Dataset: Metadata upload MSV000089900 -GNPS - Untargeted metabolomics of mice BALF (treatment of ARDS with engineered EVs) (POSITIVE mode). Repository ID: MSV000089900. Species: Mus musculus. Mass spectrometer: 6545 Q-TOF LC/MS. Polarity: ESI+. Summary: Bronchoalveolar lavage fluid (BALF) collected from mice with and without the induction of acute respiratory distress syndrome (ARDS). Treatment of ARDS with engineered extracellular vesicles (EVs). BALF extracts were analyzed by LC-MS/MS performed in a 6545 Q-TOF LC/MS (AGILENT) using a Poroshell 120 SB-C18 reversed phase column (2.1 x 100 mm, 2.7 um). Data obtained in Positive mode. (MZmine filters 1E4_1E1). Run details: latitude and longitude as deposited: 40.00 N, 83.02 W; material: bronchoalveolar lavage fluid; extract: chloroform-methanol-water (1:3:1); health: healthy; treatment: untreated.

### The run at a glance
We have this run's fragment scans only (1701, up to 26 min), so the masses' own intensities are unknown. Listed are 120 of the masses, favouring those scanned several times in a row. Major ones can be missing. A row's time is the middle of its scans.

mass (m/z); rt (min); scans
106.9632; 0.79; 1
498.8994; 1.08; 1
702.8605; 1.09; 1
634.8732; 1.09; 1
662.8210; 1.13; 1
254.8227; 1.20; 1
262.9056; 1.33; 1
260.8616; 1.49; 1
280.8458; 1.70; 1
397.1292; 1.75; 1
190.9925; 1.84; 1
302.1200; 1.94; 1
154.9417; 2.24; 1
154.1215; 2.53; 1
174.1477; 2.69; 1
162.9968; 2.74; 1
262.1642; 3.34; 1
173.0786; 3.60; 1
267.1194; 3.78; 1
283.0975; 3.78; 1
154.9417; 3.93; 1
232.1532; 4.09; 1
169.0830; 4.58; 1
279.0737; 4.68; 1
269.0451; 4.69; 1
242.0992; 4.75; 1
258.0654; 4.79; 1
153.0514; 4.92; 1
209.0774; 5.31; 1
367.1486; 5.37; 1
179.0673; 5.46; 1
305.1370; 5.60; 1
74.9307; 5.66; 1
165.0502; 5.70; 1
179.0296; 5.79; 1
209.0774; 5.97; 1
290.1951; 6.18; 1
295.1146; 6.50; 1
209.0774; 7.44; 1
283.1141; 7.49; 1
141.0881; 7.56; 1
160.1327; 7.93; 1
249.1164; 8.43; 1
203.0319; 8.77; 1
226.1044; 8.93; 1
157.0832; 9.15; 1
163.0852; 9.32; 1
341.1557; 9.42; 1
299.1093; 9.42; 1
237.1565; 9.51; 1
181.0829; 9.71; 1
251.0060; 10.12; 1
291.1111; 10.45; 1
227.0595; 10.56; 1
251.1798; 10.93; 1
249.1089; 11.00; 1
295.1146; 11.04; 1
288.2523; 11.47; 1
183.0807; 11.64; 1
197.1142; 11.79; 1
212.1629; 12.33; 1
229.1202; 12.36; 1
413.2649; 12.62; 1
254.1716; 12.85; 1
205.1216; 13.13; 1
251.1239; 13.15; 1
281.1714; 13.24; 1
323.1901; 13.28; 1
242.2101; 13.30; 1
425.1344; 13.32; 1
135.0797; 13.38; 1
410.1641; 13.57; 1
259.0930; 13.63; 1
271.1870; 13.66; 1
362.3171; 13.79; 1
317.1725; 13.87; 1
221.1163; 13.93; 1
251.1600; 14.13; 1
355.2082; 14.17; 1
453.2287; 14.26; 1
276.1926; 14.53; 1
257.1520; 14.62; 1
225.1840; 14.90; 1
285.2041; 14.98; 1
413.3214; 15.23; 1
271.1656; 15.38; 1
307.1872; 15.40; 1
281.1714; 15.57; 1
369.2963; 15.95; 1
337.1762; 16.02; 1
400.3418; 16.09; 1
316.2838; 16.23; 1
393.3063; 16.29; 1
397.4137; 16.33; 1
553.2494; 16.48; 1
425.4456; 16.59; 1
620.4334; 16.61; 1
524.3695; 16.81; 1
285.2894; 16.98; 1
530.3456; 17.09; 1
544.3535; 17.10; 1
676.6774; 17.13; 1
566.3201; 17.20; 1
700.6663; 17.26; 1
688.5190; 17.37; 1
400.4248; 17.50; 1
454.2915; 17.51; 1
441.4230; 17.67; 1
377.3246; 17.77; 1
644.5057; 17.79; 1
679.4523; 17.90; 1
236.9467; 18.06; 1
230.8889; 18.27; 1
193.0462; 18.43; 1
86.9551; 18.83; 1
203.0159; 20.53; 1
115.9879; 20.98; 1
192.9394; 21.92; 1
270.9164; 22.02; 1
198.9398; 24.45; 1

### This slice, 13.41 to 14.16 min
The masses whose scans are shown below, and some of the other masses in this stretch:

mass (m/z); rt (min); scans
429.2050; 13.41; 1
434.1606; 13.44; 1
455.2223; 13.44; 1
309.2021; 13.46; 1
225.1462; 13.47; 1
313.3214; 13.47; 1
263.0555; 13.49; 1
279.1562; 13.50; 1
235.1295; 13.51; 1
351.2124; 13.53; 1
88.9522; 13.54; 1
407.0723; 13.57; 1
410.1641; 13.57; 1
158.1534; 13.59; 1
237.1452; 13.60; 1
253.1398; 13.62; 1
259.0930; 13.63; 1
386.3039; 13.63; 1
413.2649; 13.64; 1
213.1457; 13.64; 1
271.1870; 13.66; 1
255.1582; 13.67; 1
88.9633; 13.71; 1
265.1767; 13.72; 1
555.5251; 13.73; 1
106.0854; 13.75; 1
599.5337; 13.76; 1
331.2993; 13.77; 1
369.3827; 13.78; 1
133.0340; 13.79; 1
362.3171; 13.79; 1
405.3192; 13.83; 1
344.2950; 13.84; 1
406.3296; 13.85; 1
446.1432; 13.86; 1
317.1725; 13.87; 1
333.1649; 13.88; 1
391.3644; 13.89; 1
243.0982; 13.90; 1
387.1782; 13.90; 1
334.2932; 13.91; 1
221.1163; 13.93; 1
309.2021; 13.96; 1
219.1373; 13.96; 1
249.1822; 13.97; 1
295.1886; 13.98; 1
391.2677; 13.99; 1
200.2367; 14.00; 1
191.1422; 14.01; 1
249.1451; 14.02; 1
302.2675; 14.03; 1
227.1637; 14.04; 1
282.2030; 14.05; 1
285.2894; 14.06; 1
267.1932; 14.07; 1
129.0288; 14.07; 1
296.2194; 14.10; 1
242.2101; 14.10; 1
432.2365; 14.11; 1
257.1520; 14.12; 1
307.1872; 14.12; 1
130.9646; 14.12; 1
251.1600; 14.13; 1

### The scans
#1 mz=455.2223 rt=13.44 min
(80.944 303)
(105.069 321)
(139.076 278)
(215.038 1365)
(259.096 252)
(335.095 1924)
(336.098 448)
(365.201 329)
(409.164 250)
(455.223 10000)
No confident match or formula.

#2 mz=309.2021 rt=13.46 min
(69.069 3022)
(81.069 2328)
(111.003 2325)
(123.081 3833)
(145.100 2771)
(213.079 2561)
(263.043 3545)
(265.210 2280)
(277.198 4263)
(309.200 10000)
Unknown.

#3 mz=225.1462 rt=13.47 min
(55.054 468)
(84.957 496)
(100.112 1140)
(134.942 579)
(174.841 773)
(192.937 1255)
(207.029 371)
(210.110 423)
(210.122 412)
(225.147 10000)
Unassigned.

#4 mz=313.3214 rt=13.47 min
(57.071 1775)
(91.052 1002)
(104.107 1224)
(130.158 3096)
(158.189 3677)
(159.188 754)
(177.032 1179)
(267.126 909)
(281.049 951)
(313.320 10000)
Ion formula probably C19H41N2O+. The call may need more than this one scan.

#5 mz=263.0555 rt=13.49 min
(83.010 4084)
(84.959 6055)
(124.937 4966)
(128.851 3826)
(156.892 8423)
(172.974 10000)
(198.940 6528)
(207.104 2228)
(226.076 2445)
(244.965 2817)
Likely inorganic or metal-containing ion. Confidence 0.65.

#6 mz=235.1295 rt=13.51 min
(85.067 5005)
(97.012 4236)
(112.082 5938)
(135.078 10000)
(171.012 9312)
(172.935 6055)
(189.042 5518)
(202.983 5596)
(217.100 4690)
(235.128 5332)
Ion formula probably C12H20NaO3+. A better scan would help confirm this. Some main peaks are unassigned, so the spectrum may be mixed.

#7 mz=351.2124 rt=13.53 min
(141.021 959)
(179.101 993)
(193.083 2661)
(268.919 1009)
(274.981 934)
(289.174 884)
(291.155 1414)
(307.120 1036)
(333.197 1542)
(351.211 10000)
No annotation.

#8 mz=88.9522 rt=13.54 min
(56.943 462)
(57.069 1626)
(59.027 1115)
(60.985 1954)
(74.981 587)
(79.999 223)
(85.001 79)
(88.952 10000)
Likely inorganic or metal-containing ion. Confidence 0.80.

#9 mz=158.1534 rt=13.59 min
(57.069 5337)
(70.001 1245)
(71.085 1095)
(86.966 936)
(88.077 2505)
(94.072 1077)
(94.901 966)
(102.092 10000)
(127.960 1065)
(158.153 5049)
Likely formula C9H19NO ([M+H]+, ion C9H20NO+). A better scan would help confirm this. Confidence 0.91.
Peak formulas, by exact mass:
  57.069 C4H9+ (loss of C5H11NO)
  71.085 C5H11+ (loss of C4H9NO)
  102.092 C5H12NO+ (loss of C4H8)
  158.153 C9H20NO+ precursor

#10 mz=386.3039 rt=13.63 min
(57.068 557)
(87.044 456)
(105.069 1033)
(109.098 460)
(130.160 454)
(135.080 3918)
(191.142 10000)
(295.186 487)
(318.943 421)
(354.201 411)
Composition C25H40NO2+; not identified further. Confidence 0.97. Likely class: Benzene and substituted derivatives.
Peak formulas, by exact mass:
  87.044 C4H7O2+
  105.069 C8H9+
  135.080 C9H11O+
  191.142 C13H19O+ (loss of C12H21NO)

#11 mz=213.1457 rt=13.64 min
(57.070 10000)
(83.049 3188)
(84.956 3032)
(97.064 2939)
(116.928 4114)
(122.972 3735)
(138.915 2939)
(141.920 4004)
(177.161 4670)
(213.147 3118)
Not annotated.

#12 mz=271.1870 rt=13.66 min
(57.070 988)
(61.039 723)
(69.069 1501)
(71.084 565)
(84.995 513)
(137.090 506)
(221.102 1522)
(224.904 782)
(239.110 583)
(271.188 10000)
Unknown.

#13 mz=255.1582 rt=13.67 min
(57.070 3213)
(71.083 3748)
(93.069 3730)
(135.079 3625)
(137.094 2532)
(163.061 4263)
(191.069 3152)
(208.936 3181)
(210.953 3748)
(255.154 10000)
No confident match or formula.

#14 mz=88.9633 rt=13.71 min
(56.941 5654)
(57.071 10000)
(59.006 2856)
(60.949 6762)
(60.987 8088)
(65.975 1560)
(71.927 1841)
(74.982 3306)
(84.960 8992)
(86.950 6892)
Likely inorganic or metal-containing ion. Confidence 0.80.

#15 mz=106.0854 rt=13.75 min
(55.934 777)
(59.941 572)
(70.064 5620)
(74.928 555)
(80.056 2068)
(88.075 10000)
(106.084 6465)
Neutral losses: H2O to 88.075, 2 H2O to 70.064. Formula candidates: C4H12NO2+ 0.78. The first would be C4H11NO2 as [M+H]+. Under C4H12NO2+: assigned product ions: 88.075 C4H10NO+, 70.064 C4H8N+.

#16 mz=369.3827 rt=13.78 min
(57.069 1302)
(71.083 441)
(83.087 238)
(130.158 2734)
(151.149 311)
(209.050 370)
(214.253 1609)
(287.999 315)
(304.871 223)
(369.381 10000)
Formula candidates: C23H49N2O+ 0.31.

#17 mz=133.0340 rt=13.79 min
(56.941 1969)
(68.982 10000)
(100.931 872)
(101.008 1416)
Probably not a sample metabolite as such: magnesium adduct ion, MgC3H9O4+. Confidence 0.74.

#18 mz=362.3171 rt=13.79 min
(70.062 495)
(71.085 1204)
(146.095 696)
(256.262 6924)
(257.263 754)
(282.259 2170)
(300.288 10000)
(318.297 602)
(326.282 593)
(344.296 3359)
Not annotated.

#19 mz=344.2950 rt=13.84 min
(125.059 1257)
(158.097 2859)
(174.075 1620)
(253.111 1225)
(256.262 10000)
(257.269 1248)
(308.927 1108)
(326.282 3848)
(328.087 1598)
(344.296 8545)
Formula candidates: C23H38NO+ 0.47.

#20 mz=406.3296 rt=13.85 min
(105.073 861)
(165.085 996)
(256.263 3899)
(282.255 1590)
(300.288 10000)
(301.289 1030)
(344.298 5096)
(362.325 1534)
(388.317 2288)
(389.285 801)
Likely formula C25H43NO3 ([M+H]+, ion C25H44NO3+). Confidence 0.80.
Candidates for C25H43NO3 [M+H]+, with the chance of each:
  0.38 2-hydroxyethyl 4-(hexadecylamino)benzoate, CCCCCCCCCCCCCCCCNc1ccc(C(=O)OCCO)cc1
  0.62 none of these
Peak formulas, by exact mass:
  256.263 C16H34NO+ (loss of C9H10O2)
  300.288 C18H38NO2+ (loss of C7H6O)
  301.289 C22H37+ (loss of C3H7NO3)
  388.317 C25H42NO2+ (loss of H2O)

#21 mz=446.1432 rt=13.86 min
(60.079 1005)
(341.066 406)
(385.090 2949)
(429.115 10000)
Ion formula probably C22H24NO9+. This ion alone may not settle the call. Confidence 0.56.
Peak formulas, by exact mass:
  385.090 C20H17O8+ (loss of C2H7NO)
  429.115 C22H21O9+ (loss of NH3)

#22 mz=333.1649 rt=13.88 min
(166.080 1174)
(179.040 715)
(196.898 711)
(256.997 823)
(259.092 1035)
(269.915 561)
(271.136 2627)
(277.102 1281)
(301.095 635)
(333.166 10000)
Neutral losses: C4H8 to 277.102.

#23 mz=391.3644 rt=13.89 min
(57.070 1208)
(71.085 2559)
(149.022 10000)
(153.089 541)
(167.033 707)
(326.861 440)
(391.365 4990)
Ion formula probably C23H48N2NaO+. This ion alone may not settle the call.

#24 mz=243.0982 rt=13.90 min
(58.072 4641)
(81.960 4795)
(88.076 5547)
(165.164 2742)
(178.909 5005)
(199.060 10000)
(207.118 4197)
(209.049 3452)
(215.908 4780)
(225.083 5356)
Ion formula probably C13H16NaO3+. This ion alone may not settle the call. Some main peaks are unassigned, so the spectrum may be mixed.

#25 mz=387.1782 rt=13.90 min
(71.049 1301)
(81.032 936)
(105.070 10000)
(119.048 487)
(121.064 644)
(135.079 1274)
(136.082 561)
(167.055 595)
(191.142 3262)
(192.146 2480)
Likely formula C22H26O6 ([M+H]+, ion C22H27O6+). Confidence 0.75.
Candidates for C22H26O6 [M+H]+, with the chance of each:
  0.38 Cc1ccc(C2OC3COC(c4ccc(C)cc4)OC3C(C(O)CO)O2)cc1
  0.12 Cc1ccc(C2OC3COC(c4ccccc4C)OC3C(C(O)CO)O2)cc1
  0.09 Cc1cccc(C2OC3COC(c4cccc(C)c4)OC3C(C(O)CO)O2)c1
  0.04 Cc1ccc(COC2OC3COC(c4ccc(C)cc4)OC3C(O)C2O)cc1
  0.04 Cc1ccccc1C1OC2COC(c3ccccc3C)OC2C(C(O)CO)O1
  0.33 none of these
Peak formulas, by exact mass:
  71.049 C4H7O+
  105.070 C8H9+
  121.064 C8H9O+
  135.079 C9H11O+
  167.055 C5H11O6+
  191.142 C13H19O+ (loss of C9H8O5)

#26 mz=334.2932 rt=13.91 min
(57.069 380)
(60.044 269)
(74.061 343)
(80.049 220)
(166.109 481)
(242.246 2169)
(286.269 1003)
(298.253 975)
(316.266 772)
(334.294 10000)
Composition C18H40NO4+; not identified further. A better scan would help confirm this.

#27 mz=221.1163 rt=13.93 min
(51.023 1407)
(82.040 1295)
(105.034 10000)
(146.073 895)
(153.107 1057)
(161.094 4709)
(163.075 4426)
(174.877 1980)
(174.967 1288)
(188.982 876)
Likely formula C13H16O3 ([M+H]+, ion C13H17O3+). Confidence 0.74.
Peak formulas, by exact mass:
  51.023 C4H3+ (loss of C9H14O3)
  105.034 C7H5O+ (loss of C6H12O2)
  163.075 C10H11O2+ (loss of C3H6O)

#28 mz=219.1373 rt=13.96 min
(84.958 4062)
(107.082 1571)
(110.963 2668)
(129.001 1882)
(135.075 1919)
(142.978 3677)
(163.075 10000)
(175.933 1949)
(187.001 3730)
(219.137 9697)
Composition C14H19O2+; not identified further. Some main peaks are unassigned, so the spectrum may be mixed.

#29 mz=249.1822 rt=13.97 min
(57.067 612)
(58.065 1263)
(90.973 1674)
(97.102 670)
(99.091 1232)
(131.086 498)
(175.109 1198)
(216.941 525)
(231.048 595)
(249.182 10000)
Unassigned.

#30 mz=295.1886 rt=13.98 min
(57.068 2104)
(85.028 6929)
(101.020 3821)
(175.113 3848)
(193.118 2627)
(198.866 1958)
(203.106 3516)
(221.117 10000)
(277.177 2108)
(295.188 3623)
Composition C17H27O4+; not identified further. A better scan would help confirm this.

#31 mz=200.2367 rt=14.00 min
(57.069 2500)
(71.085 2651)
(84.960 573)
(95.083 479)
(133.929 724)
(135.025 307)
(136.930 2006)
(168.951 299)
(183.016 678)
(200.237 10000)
Composition C13H30N+; not identified further. A better scan would help confirm this. Confidence 0.91.
Peak formulas, by exact mass:
  57.069 C4H9+ (loss of C9H21N)
  71.085 C5H11+ (loss of C8H19N)
  200.237 C13H30N+ precursor

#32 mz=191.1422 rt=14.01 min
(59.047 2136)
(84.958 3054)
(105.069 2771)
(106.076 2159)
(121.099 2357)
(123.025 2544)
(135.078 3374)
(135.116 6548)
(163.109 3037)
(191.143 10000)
Ion formula probably C13H19O+. Some main peaks are unassigned, so the spectrum may be mixed.

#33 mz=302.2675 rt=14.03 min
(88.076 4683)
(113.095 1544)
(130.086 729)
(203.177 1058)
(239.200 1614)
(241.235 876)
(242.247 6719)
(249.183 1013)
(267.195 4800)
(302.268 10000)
Likely formula C17H35NO3 ([M+H]+, ion C17H36NO3+). Confidence 0.86.
Candidates for C17H32O3 [M+NH4]+, with the chance of each:
  0.07 2-tetradecyloxirane-2-carboxylic acid, CCCCCCCCCCCCCCC1(C(=O)O)CO1
  0.03 methyl 15-oxohexadecanoate, COC(=O)CCCCCCCCCCCCCC(C)=O
  0.90 none of these
Peak formulas, by exact mass:
  88.076 C4H10NO+
  113.095 C7H13O+ (loss of C10H23NO2)
  130.086 C6H12NO2+ (loss of C11H24O)
  203.177 C15H23+
  239.200 C15H27O2+
  242.247 C15H32NO+ (loss of C2H4O2)
  302.268 C17H36NO3+ precursor

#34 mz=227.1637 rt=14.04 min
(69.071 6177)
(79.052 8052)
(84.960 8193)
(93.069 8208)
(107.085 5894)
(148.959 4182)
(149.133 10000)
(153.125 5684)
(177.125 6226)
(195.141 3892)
Likely formula C13H22O3 ([M+H]+, ion C13H23O3+). Some main peaks are unassigned, so the spectrum may be mixed.

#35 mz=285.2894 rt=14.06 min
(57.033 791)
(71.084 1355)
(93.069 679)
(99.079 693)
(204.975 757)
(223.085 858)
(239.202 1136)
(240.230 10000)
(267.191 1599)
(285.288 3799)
Likely formula C17H36N2O ([M+H]+, ion C17H37N2O+). Confidence 0.80.
Candidates for C17H36N2O [M+H]+, with the chance of each:
  0.22 N-[3-(Dimethylamino)propyl]dodecanamide, CCCCCCCCCCCC(=O)NCCCN(C)C
  0.06 N-[2-(dimethylamino)ethyl]tridecanamide, CCCCCCCCCCCCC(=O)NCCN(C)C
  0.72 none of these
Peak formulas, by exact mass:
  57.033 C3H5O+
  93.069 C7H9+
  99.079 C6H11O+ (loss of C11H26N2)
  240.230 C15H30NO+ (loss of C2H7N)
  285.288 C17H37N2O+ precursor

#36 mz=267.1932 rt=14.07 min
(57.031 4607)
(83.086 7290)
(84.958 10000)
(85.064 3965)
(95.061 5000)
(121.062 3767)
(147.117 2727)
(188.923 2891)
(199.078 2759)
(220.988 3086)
Ion formula probably C16H27O3+. The call may need more than this one scan. Some main peaks are unassigned, so the spectrum may be mixed.

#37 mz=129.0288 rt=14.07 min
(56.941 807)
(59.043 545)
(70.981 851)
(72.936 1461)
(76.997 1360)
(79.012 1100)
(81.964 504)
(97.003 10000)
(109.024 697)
Neutral losses: CH4O to 97.003. Formula candidates: C4H5N2O3+ 0.40.

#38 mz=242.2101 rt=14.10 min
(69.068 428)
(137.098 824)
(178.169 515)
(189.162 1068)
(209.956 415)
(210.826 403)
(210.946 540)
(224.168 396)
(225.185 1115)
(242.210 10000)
Composition C14H28NO2+; not identified further.

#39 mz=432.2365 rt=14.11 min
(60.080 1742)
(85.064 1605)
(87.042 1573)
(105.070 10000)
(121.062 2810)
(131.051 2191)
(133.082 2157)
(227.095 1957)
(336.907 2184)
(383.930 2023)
Ion formula probably C24H34NO6+.

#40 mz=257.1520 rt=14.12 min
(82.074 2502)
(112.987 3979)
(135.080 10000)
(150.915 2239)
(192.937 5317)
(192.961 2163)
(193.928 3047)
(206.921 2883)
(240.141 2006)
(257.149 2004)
Tentatively Xylenol, Cc1cc(Cc2cc(C)c(O)c(C)c2)cc(C)c1O (C17H20O2, [M+H]+). Some main peaks are unassigned, so the spectrum may be mixed.

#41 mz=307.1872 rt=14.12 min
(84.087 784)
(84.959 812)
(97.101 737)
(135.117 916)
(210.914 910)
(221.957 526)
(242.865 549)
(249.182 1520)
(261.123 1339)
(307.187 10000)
Ion formula probably C16H28NaO4+.

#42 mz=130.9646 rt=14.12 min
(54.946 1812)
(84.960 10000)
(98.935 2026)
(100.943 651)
Likely inorganic or metal-containing ion. Confidence 0.80.

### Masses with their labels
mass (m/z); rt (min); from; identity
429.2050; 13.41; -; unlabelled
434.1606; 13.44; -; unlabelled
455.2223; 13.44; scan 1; unlabelled
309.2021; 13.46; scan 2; unlabelled
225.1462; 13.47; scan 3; unlabelled
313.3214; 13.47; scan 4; tentatively C19H41N2O+
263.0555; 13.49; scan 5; probably an inorganic or metal-containing ion
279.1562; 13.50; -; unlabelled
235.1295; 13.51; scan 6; tentatively C12H20NaO3+ (the spectrum may be mixed)
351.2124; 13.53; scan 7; unlabelled
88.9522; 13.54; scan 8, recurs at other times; probably an inorganic or metal-containing ion (perhaps background, or a peak's tail)
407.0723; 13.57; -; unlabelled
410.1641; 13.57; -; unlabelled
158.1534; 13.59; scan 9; probably C9H19NO [M+H]+
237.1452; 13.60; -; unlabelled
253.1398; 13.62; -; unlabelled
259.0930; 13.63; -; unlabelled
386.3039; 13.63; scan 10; C25H40NO2+
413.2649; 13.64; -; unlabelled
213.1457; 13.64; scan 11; unlabelled
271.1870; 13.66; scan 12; unlabelled
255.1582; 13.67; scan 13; unlabelled
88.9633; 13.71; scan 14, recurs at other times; probably an inorganic or metal-containing ion (perhaps background, or a peak's tail)
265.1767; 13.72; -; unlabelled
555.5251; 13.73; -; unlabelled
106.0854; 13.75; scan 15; unlabelled
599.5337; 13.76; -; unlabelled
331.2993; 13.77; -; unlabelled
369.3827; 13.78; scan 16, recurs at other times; unlabelled (perhaps background, or a peak's tail)
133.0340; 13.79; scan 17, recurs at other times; probably a magnesium adduct ion (perhaps background, or a peak's tail)
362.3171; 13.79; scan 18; unlabelled
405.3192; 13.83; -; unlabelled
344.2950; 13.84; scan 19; unlabelled
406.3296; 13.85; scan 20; probably C25H43NO3 [M+H]+
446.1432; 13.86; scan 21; tentatively C22H24NO9+
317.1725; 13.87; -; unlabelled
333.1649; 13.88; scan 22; unlabelled
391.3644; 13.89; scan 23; tentatively C23H48N2NaO+
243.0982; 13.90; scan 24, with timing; probably [M+Na]+ of the molecule that gives 221.1163 (C13H16O3)
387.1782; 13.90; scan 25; probably C22H26O6 [M+H]+
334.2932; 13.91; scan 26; probably C18H40NO4+
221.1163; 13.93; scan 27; probably C13H16O3 [M+H]+
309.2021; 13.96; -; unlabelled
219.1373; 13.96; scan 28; probably C14H19O2+ (the spectrum may be mixed)
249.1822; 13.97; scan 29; unlabelled
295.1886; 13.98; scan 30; probably C17H27O4+
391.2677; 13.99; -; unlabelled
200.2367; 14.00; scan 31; probably C13H30N+
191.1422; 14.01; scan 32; tentatively C13H19O+ (the spectrum may be mixed)
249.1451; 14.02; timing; probably [M+Na]+ of the molecule that gives 227.1637 (C13H22O3)
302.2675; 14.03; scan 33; probably C17H35NO3 [M+H]+
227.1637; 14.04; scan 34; probably C13H22O3 [M+H]+ (the spectrum may be mixed)
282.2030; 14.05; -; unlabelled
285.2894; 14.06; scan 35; probably C17H36N2O [M+H]+
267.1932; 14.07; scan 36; tentatively C16H27O3+ (the spectrum may be mixed)
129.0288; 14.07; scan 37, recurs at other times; unlabelled (perhaps background, or a peak's tail)
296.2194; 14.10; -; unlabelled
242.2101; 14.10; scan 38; probably C14H28NO2+
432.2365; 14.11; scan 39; tentatively C24H34NO6+
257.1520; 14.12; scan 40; tentatively Xylenol, C17H20O2 [M+H]+ (the spectrum may be mixed), usually a lab contaminant
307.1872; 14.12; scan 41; tentatively C16H28NaO4+
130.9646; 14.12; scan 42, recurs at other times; probably an inorganic or metal-containing ion (perhaps background, or a peak's tail)
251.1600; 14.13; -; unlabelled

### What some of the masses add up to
- At 13.93 min, 2 masses probably come from one molecule, C13H16O3: 221.1163 [M+H]+ and 243.0982 [M+Na]+.
- At 14.04 min, 2 masses probably come from one molecule, C13H22O3: 227.1637 [M+H]+ and 249.1451 [M+Na]+.